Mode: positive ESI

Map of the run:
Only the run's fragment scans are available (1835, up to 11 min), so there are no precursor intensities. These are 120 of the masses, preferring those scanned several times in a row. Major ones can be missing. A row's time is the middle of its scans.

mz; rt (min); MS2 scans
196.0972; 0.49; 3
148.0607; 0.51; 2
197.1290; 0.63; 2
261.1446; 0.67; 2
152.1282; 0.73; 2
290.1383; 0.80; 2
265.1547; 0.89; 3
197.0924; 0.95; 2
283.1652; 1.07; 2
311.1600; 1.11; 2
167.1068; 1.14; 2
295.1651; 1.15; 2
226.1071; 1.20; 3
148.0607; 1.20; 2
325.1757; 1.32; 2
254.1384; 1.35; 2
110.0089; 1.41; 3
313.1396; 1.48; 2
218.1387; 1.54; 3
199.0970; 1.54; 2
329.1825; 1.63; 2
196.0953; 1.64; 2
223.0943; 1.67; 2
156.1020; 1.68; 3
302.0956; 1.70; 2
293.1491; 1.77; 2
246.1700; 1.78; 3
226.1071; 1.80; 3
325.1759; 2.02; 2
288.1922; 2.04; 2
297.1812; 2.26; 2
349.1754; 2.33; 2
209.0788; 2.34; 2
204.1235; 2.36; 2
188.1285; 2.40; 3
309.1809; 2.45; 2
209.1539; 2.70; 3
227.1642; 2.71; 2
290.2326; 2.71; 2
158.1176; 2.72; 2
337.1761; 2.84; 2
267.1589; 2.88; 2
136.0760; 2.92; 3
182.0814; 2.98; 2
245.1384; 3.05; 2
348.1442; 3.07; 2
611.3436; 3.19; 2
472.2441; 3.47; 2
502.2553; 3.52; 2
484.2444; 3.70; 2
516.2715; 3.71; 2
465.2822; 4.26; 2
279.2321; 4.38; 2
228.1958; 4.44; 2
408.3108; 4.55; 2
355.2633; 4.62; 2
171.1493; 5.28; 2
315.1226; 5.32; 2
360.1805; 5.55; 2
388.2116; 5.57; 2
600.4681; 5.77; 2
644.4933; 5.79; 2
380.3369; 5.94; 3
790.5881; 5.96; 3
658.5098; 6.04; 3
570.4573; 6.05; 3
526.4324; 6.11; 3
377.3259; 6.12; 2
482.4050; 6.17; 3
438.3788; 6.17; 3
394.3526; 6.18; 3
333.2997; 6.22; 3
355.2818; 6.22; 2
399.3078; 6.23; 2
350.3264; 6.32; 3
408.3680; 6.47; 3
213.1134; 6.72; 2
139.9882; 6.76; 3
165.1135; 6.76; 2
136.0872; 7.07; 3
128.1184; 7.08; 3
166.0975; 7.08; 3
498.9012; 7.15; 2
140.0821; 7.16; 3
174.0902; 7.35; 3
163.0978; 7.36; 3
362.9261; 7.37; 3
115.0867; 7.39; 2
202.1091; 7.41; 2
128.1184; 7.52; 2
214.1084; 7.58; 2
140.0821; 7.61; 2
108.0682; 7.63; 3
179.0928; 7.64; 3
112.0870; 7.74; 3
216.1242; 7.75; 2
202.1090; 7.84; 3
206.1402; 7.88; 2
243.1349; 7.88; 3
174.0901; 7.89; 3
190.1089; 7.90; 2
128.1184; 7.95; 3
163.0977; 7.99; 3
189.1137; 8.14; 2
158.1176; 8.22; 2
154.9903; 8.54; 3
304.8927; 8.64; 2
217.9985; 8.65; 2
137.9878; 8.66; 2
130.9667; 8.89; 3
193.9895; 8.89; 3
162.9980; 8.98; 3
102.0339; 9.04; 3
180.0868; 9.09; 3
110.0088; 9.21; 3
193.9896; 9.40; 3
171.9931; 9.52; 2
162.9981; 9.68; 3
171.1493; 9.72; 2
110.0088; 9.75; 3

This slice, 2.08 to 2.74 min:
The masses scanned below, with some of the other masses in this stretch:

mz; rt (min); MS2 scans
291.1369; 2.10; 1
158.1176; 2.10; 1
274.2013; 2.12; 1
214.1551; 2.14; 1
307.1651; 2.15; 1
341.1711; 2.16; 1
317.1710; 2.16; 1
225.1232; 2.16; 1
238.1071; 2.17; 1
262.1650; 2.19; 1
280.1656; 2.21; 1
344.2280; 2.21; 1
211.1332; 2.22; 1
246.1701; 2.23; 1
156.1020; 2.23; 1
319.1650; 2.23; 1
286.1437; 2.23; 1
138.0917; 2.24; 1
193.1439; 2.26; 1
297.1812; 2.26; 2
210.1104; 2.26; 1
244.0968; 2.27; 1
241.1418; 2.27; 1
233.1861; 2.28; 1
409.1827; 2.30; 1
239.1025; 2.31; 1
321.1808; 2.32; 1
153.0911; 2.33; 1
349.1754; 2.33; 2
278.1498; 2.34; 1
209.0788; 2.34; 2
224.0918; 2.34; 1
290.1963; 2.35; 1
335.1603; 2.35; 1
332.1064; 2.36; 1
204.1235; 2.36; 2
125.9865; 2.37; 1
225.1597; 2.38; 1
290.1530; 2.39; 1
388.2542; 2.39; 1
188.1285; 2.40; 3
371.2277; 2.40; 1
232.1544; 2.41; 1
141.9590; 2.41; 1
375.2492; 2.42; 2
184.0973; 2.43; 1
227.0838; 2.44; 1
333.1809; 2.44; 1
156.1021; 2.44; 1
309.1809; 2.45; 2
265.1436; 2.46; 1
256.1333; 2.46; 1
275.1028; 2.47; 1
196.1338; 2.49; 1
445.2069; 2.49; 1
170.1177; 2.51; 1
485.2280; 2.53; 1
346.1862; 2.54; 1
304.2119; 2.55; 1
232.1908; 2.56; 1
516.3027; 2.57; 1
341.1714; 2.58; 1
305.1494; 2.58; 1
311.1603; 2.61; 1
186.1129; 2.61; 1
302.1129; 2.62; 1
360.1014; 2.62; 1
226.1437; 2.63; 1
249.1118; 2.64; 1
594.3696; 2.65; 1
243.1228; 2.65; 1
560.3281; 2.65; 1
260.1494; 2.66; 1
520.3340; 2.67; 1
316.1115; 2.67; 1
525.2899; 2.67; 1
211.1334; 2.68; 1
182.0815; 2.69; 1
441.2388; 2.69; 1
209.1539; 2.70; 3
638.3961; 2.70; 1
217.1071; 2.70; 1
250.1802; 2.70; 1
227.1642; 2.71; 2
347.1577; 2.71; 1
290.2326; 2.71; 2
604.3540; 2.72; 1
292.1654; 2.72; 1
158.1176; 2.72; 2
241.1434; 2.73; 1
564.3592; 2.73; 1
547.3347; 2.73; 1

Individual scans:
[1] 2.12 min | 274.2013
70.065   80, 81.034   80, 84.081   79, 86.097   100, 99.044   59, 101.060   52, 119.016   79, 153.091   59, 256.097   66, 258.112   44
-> C14H28NO4+; most likely C14H27NO4 as [M+H]+. No structure assigned.

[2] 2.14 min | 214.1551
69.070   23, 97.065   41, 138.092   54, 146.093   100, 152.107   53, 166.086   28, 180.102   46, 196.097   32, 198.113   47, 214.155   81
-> C10H20N3O2+; most likely C10H19N3O2 as [M+H]+. No structure assigned. This scan alone may not settle the call.
Candidates for C10H19N3O2 [M+H]+, with the chance of each: N-(3-carboxypropyl)-N-(3-methyl-2-butenyl) guanidine, CC(C)=CCN(CCCC(=O)O)C(=N)N, p=0.10; CC(C)=CCNC(N)=NCCCC(=O)O, p=0.04; CC(C)=CCOC(=O)CCCN=C(N)N (in silico), p=0.04; none of these, p=0.82
Peak assignments: 214.155: C10H20N3O2+ (precursor); 152.107: C9H14NO+; 146.093: C5H12N3O2+; 138.092: C8H12NO+; 97.065: C6H9O+; 69.070: C5H9+

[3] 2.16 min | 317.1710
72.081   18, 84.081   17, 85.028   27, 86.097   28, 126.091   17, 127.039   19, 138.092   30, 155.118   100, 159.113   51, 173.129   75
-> Tentative composition C14H25N2O6+.
Peak assignments: 173.129: C8H17N2O2+; 159.113: C7H15N2O2+; 155.118: C8H15N2O+; 138.092: C8H12NO+; 127.039: C6H7O3+; 126.091: C7H12NO+; 86.097: C5H12N+; 85.028: C4H5O2+; 84.081: C5H10N+; 72.081: C4H10N+

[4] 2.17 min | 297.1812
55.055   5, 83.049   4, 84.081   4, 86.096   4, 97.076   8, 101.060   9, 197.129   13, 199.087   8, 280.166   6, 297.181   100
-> Tentative composition C15H25N2O4+.
Peak assignments: 297.181: C15H25N2O4+ (precursor); 199.087: C12H11N2O+; 197.129: C10H17N2O2+; 101.060: C5H9O2+; 97.076: C5H9N2+; 86.096: C5H12N+; 84.081: C5H10N+; 83.049: C5H7O+; 55.055: C4H7+

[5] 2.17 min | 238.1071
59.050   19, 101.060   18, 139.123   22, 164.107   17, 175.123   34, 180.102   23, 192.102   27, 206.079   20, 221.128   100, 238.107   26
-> Ion formula C12H16NO4+; adduct and structure open. This scan alone may not settle the call.

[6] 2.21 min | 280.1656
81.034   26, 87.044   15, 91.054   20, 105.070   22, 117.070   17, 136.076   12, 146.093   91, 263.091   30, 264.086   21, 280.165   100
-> Tentative composition C14H22N3O3+.
Peak assignments: 280.165: C14H22N3O3+ (precursor); 146.093: C5H12N3O2+; 136.076: C8H10NO+; 117.070: C9H9+; 105.070: C8H9+; 91.054: C7H7+; 87.044: C4H7O2+; 81.034: C5H5O+

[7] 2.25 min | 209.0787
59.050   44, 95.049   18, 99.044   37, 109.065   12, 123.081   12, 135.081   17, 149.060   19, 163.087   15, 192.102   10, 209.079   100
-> Fragments with one fitting formula: 123.081 C8H11O+, 109.065 C7H9O+, 99.044 C5H7O2+, 95.049 C6H7O+, 59.050 C3H7O+. No formula scored well. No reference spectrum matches.

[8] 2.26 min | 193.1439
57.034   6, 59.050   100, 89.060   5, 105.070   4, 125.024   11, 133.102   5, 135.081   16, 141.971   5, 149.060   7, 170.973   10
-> Tentative composition C9H21O4+.
Candidates for C9H20O4 [M+H]+, with the chance of each: 2-[2-(2-hydroxypropoxy)propoxy]propan-1-ol, CC(O)COC(C)COC(C)CO, p=0.16; 3-[3-(3-hydroxypropoxy)propoxy]propan-1-ol, OCCCOCCCOCCCO, p=0.11; none of these, p=0.73
Peak assignments: 105.070: C8H9+; 89.060: C4H9O2+; 59.050: C3H7O+; 57.034: C3H5O+

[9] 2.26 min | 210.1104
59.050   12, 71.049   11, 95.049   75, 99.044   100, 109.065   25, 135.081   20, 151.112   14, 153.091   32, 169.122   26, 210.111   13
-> Tentative composition C9H17NNaO3+. This ion alone may not settle the call.
Peak assignments: 210.111: C9H17NNaO3+ (precursor); 153.091: C9H13O2+; 135.081: C9H11O+; 109.065: C7H9O+; 99.044: C5H7O2+; 95.049: C6H7O+; 71.049: C4H7O+; 59.050: C3H7O+

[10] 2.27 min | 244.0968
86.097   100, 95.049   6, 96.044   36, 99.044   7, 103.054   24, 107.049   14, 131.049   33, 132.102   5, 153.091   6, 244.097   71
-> Tentative composition C14H14NO3+.
Candidates for C14H14NO3 [M]+, with the chance of each: 2-(3-hydroxypyridin-1-ium-1-yl)-3-phenylpropanoate, O=C(O)C(Cc1ccccc1)[n+]1cccc(O)c1, p=0.38; none of these, p=0.62
Peak assignments: 244.097: C14H14NO3+ (precursor); 131.049: C9H7O+; 107.049: C7H7O+; 103.054: C8H7+; 99.044: C5H7O2+; 96.044: C5H6NO+; 95.049: C6H7O+

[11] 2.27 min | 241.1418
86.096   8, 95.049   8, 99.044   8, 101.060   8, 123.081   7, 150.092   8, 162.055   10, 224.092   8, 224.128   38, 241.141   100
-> Fragments with one fitting formula: 123.081 C8H11O+, 101.060 C5H9O2+, 99.044 C5H7O2+, 95.049 C6H7O+, 86.096 C5H12N+. No formula scored well. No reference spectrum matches.

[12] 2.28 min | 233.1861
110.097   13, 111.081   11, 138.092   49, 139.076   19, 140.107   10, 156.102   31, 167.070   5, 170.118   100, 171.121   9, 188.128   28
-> C11H25N2O3+; most likely C11H21NO3 as [M+NH4]+. No structure assigned.
Peak assignments: 188.128: C9H18NO3+; 170.118: C9H16NO2+; 156.102: C8H14NO2+; 140.107: C8H14NO+; 138.092: C8H12NO+; 111.081: C7H11O+; 110.097: C7H12N+

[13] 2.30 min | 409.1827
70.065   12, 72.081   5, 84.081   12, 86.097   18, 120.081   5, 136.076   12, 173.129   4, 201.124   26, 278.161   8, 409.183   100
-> Fragments with one fitting formula: 173.129 C8H17N2O2+, 136.076 C8H10NO+, 120.081 C8H10N+, 86.097 C5H12N+, 84.081 C5H10N+, 72.081 C4H10N+, 70.065 C4H8N+. Candidate ion formulas, none certain: C17H25N6O6+ 0.22. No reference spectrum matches.

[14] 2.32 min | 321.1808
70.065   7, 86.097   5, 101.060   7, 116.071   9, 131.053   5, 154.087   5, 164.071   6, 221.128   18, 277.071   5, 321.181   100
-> Tentative composition C17H25N2O4+. This ion alone may not settle the call.
Peak assignments: 321.181: C17H25N2O4+ (precursor); 221.128: C12H17N2O2+; 164.071: C9H10NO2+; 154.087: C8H12NO2+; 116.071: C5H10NO2+; 101.060: C5H9O2+; 86.097: C5H12N+; 70.065: C4H8N+

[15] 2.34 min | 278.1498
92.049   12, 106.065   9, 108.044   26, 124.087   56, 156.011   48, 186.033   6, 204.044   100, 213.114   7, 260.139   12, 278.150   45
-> Neutral losses: H2O to 260.139. Fragments with one fitting formula: 124.087 C6H10N3+, 108.044 C6H6NO+, 106.065 C7H8N+, 92.049 C6H6N+. No formula scored well. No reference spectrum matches.

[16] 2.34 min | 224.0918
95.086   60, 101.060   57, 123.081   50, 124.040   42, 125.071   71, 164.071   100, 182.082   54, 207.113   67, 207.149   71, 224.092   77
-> C11H14NO4+; most likely C11H13NO4 as [M+H]+. No structure assigned.
Peak assignments: 224.092: C11H14NO4+ (precursor); 182.082: C9H12NO3+; 164.071: C9H10NO2+; 124.040: C6H6NO2+; 123.081: C8H11O+; 101.060: C5H9O2+; 95.086: C7H11+

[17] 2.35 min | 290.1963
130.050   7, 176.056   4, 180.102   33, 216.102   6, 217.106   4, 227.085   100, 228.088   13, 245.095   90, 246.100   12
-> Tentative composition C14H28NO5+. This scan alone may not settle the call. Some main peaks are unassigned, so the spectrum may be mixed.

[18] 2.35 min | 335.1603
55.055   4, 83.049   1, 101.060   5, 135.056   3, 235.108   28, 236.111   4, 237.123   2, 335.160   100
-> C17H23N2O5+; most likely C17H22N2O5 as [M+H]+. No structure assigned. This scan alone may not settle the call.
Peak assignments: 335.160: C17H23N2O5+ (precursor); 237.123: C12H17N2O3+; 235.108: C12H15N2O3+; 135.056: C7H7N2O+; 101.060: C5H9O2+; 83.049: C5H7O+; 55.055: C4H7+

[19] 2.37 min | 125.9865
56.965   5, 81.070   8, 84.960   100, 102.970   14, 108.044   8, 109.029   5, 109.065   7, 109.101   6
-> Likely calcium adduct ion: CaC3H4NO2+.

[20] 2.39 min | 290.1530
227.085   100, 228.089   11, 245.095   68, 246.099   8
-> Neutral losses: C2H7N to 245.095. Candidate ion formulas, none certain: C12H24N3O3S+ 0.85. The first would be C12H23N3O3S as [M+H]+. If C12H24N3O3S+: fragments: 245.095 C10H17N2O3S+, 227.085 C10H15N2O2S+. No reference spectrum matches.

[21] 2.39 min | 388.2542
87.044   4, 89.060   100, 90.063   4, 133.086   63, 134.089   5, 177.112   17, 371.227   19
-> Best structure, with high confidence: Octaethylene glycol, OCCOCCOCCOCCOCCOCCOCCOCCO (C16H34O9, [M+NH4]+).
Candidates for C16H34O9 [M+NH4]+, with the chance of each: Octaethylene glycol, OCCOCCOCCOCCOCCOCCOCCOCCO, p=0.90; none of these, p=0.10
Peak assignments: 371.227: C16H35O9+; 177.112: C8H17O4+ (piece *CCOCCOCCOCCO); 133.086: C6H13O3+ (piece *CCOCCOCCO); 89.060: C4H9O2+ (piece *CCOCCO); 87.044: C4H7O2+

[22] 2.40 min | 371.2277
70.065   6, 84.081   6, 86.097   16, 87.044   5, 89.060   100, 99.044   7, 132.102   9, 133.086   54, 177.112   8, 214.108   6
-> Comes out with scan 21, and together they fit one molecule, C16H34O9, as [M+NH4]+ there and [M+H]+ here. From this scan alone: Fragments with one fitting formula: 133.086 C6H13O3+, 132.102 C6H14NO2+, 99.044 C5H7O2+, 89.060 C4H9O2+, 87.044 C4H7O2+, 86.097 C5H12N+, 84.081 C5H10N+, 70.065 C4H8N+. No formula scored well. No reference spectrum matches.

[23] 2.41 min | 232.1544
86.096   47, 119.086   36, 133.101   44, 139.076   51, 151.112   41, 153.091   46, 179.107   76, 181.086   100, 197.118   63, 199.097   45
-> Ion formula C11H22NO4+; adduct and structure open.
Peak assignments: 197.118: C11H17O3+; 179.107: C11H15O2+; 153.091: C9H13O2+; 151.112: C10H15O+; 139.076: C8H11O2+; 133.101: C10H13+; 119.086: C9H11+

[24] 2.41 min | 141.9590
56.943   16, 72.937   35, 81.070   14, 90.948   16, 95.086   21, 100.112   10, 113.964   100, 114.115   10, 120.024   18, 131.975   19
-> Likely iron adduct ion: FeC3H4NO2+.

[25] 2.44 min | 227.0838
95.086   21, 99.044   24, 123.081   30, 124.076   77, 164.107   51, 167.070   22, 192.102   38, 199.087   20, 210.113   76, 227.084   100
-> Fragments with one fitting formula: 164.107 C10H14NO+, 124.076 C7H10NO+, 123.081 C8H11O+, 99.044 C5H7O2+, 95.086 C7H11+. No formula scored well. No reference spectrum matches.

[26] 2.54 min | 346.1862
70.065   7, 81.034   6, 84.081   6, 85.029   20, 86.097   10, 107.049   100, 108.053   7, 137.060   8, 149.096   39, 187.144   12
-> Ion formula C16H28NO7+; adduct and structure open.
Peak assignments: 149.096: C10H13O+; 137.060: C8H9O2+; 107.049: C7H7O+; 85.029: C4H5O2+; 81.034: C5H5O+

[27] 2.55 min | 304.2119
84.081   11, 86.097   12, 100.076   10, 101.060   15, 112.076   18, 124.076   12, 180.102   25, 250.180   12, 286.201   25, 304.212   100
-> C15H30NO5+; most likely C15H29NO5 as [M+H]+. No structure assigned.
Peak assignments: 304.212: C15H30NO5+ (precursor); 286.201: C15H28NO4+; 250.180: C15H24NO2+; 124.076: C7H10NO+; 112.076: C6H10NO+; 101.060: C5H9O2+; 100.076: C5H10NO+; 86.097: C5H12N+; 84.081: C5H10N+

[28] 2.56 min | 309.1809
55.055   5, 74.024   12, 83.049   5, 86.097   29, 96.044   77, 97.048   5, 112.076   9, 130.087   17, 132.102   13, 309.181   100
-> Tentative composition C16H25N2O4+. Class: Carboxylic acids and derivatives.
Peak assignments: 309.181: C16H25N2O4+ (precursor); 132.102: C6H14NO2+; 130.087: C6H12NO2+; 112.076: C6H10NO+; 96.044: C5H6NO+; 86.097: C5H12N+; 83.049: C5H7O+; 74.024: C2H4NO2+; 55.055: C4H7+

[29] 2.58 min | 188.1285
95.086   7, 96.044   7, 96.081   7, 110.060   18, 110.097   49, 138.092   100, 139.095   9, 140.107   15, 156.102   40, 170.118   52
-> Ion formula C9H18NO3+; adduct and structure open.
Peak assignments: 170.118: C9H16NO2+; 156.102: C8H14NO2+; 140.107: C8H14NO+; 138.092: C8H12NO+; 110.097: C7H12N+; 110.060: C6H8NO+; 96.081: C6H10N+; 96.044: C5H6NO+; 95.086: C7H11+

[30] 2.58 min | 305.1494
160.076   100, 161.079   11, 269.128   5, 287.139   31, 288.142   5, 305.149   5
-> C16H21N2O4+; most likely C16H20N2O4 as [M+H]+. No structure assigned.
Candidates for C16H20N2O4 [M+H]+, with the chance of each: O=C(O)CCCCC(=O)NCCc1c[nH]c2ccc(O)cc12 (in silico), p=0.20; none of these, p=0.80
Peak assignments: 305.149: C16H21N2O4+ (precursor); 287.139: C16H19N2O3+; 269.128: C16H17N2O2+; 160.076: C10H10NO+

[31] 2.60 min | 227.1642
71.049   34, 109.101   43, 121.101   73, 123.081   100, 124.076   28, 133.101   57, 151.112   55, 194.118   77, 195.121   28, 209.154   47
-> Ion formula C13H23O3+; adduct and structure open.
Peak assignments: 209.154: C13H21O2+; 151.112: C10H15O+; 133.101: C10H13+; 123.081: C8H11O+; 121.101: C9H13+; 109.101: C8H13+; 71.049: C4H7O+

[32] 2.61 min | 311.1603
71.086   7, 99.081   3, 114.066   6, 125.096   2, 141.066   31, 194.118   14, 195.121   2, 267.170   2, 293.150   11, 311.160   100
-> C15H23N2O5+; most likely C15H22N2O5 as [M+H]+. No structure assigned.
Peak assignments: 311.160: C15H23N2O5+ (precursor); 293.150: C15H21N2O4+; 267.170: C14H23N2O3+; 194.118: C11H16NO2+; 141.066: C6H9N2O2+; 125.096: C8H13O+; 99.081: C6H11O+; 71.086: C5H11+

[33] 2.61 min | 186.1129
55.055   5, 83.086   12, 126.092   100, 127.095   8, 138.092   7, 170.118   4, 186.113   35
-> Ion formula C9H16NO3+; adduct and structure open.
Peak assignments: 186.113: C9H16NO3+ (precursor); 138.092: C8H12NO+; 126.092: C7H12NO+; 83.086: C6H11+; 55.055: C4H7+

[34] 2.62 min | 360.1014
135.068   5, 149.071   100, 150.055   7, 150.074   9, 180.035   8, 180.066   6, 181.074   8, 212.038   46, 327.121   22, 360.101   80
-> [M+H]+, C17H17N3O4S, COc1ccc2[nH]c(SCc3ncc(C(=O)O)c(OC)c3C)nc2c1, Omeprazole sulfide 5-carboxylic acid [level 2] A positional isomer or stereoisomer could give the same spectrum.
Peak assignments: 360.101: C17H18N3O4S+ (precursor); 327.121: C17H17N3O4+•; 212.038: C9H10NO3S+ (piece *SCc1ncc(C(=O)O)c(OC)c1C); 180.066: C9H10NO3+ (piece *Cc1ncc(C(=O)O)c(OC)c1C); 150.055: C8H8NO2+; 149.071: C8H9N2O+ (piece *c1nc2cc(OC)ccc2[nH]1)

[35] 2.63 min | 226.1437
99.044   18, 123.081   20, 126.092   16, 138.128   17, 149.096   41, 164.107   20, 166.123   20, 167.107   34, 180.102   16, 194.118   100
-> Ion formula C12H20NO3+; adduct and structure open.
Peak assignments: 194.118: C11H16NO2+; 180.102: C10H14NO2+; 167.107: C10H15O2+; 166.123: C10H16NO+; 164.107: C10H14NO+; 149.096: C10H13O+; 138.128: C9H16N+; 126.092: C7H12NO+; 123.081: C8H11O+; 99.044: C5H7O2+

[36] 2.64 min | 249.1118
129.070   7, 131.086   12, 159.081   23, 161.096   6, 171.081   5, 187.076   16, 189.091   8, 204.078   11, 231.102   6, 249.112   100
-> Ion formula C14H17O4+; adduct and structure open.
Peak assignments: 249.112: C14H17O4+ (precursor); 231.102: C14H15O3+; 204.078: C12H12O3+•; 189.091: C12H13O2+; 187.076: C12H11O2+; 171.081: C12H11O+; 161.096: C11H13O+; 159.081: C11H11O+; 131.086: C10H11+; 129.070: C10H9+

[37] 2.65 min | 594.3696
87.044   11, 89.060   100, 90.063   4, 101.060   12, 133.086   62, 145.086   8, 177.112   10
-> C25H56NO14+; most likely C25H52O14 as [M+NH4]+. No structure assigned. Class: Glycerolipids.
Candidates for C25H52O14 [M+NH4]+, with the chance of each: OCCOCCOCCOCCOCCOCCOCC(O)COCCOCCOCCOCCOCCO (in silico), p=0.07; OCCOCCOCCOCCOCCOCCOCCOCCOCCOCCOCCOCC(O)CO (in silico), p=0.05; COC(O)COCCOCCOCCOCCOCCOCCOCCOCCOCCOCCOCCO, p=0.04; OCCOCCOCCOCCOCCOCCOCCOCC(O)COCCOCCOCCOCCO (in silico), p=0.03; none of these, p=0.81
Peak assignments: 177.112: C8H17O4+; 145.086: C7H13O3+; 133.086: C6H13O3+; 101.060: C5H9O2+; 89.060: C4H9O2+; 87.044: C4H7O2+

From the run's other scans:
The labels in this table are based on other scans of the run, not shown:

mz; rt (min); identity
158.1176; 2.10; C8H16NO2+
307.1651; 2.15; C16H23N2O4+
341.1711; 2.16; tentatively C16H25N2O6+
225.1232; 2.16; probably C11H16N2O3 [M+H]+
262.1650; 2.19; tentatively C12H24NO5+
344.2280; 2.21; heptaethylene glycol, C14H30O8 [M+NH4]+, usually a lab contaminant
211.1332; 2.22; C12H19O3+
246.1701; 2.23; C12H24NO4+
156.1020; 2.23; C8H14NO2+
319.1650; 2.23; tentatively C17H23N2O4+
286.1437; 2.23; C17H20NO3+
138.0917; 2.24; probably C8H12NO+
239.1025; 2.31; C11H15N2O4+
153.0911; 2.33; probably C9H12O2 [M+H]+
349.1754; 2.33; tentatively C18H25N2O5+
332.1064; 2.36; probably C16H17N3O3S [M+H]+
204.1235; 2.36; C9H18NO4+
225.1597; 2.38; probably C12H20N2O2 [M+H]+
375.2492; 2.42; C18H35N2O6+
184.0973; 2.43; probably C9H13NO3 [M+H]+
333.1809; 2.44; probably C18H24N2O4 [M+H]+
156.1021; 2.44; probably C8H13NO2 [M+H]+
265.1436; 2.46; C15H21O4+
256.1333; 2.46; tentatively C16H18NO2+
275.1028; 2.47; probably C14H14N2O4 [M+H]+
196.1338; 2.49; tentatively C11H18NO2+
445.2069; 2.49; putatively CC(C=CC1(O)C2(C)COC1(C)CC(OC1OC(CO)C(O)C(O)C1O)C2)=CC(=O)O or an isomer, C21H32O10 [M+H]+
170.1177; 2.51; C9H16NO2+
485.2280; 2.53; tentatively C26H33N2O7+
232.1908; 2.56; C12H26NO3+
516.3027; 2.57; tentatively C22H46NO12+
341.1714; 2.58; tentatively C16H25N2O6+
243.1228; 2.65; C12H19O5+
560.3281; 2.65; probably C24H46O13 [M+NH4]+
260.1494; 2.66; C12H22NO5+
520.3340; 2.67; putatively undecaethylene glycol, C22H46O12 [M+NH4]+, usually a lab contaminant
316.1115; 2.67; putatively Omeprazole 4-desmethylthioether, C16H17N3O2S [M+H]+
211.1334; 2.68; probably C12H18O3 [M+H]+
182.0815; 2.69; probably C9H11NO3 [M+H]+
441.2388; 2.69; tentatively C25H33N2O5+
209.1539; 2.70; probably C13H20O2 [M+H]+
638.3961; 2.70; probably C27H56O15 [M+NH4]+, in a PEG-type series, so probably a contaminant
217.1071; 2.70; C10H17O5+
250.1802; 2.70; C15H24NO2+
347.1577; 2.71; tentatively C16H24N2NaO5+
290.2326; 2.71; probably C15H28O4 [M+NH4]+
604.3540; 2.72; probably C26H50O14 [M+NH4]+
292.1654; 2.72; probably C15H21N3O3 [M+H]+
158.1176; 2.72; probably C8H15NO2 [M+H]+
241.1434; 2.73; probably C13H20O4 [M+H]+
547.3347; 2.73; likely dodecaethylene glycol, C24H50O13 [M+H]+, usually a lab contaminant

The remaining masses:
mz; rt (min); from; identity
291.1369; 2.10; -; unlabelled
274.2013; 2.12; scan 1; probably C14H27NO4 [M+H]+
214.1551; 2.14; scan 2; probably C10H19N3O2 [M+H]+
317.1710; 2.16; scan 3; tentatively C14H25N2O6+
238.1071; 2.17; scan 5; probably C12H16NO4+
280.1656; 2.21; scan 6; tentatively C14H22N3O3+
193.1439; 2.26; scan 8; tentatively C9H21O4+
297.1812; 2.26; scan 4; tentatively C15H25N2O4+
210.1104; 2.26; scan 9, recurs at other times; tentatively C9H17NNaO3+ (perhaps background, or a peak's tail)
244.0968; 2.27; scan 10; tentatively C14H14NO3+
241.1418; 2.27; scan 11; unlabelled
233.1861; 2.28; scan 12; probably C11H21NO3 [M+NH4]+
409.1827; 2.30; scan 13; unlabelled
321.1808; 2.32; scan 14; tentatively C17H25N2O4+
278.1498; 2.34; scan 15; unlabelled
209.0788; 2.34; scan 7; unlabelled
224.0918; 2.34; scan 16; probably C11H13NO4 [M+H]+
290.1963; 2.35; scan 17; tentatively C14H28NO5+ (the spectrum may be mixed)
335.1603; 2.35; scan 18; probably C17H22N2O5 [M+H]+
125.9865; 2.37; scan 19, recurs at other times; probably a calcium adduct ion (perhaps background, or a peak's tail)
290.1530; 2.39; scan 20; unlabelled
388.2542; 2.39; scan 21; Octaethylene glycol, C16H34O9 [M+NH4]+, usually a lab contaminant
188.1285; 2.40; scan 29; C9H18NO3+
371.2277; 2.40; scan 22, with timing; probably [M+H]+ of the molecule that gives 388.2542 (Octaethylene glycol), usually a lab contaminant
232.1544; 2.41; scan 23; C11H22NO4+
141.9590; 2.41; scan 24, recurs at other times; probably an iron adduct ion (perhaps background, or a peak's tail)
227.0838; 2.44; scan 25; unlabelled
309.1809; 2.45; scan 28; tentatively C16H25N2O4+
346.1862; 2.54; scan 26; C16H28NO7+
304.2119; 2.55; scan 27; probably C15H29NO5 [M+H]+
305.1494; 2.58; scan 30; probably C16H20N2O4 [M+H]+
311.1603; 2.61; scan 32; probably C15H22N2O5 [M+H]+
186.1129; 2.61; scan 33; C9H16NO3+
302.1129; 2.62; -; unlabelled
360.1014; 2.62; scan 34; putatively Omeprazole sulfide 5-carboxylic acid, C17H17N3O4S [M+H]+
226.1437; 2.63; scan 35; C12H20NO3+
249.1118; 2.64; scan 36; C14H17O4+
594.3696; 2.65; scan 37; probably C25H52O14 [M+NH4]+, in a PEG-type series, so probably a contaminant
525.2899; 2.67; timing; probably [M+Na]+ of the molecule that gives 520.3340 (putatively undecaethylene glycol), usually a lab contaminant
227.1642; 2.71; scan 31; C13H23O3+
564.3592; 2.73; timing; probably [M+NH4]+ of the molecule that gives 547.3347 (likely dodecaethylene glycol), usually a lab contaminant

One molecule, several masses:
- At 2.39 min, 2 masses probably come from one molecule, Octaethylene glycol (C16H34O9), usually a lab contaminant: 388.2542 [M+NH4]+ and 371.2277 [M+H]+.
- At 2.67 min, 2 masses probably come from one molecule, putatively undecaethylene glycol (C22H46O12), usually a lab contaminant: 520.3340 [M+NH4]+ and 525.2899 [M+Na]+.
- At 2.73 min, 2 masses probably come from one molecule, likely dodecaethylene glycol (C24H50O13), usually a lab contaminant: 547.3347 [M+H]+ and 564.3592 [M+NH4]+.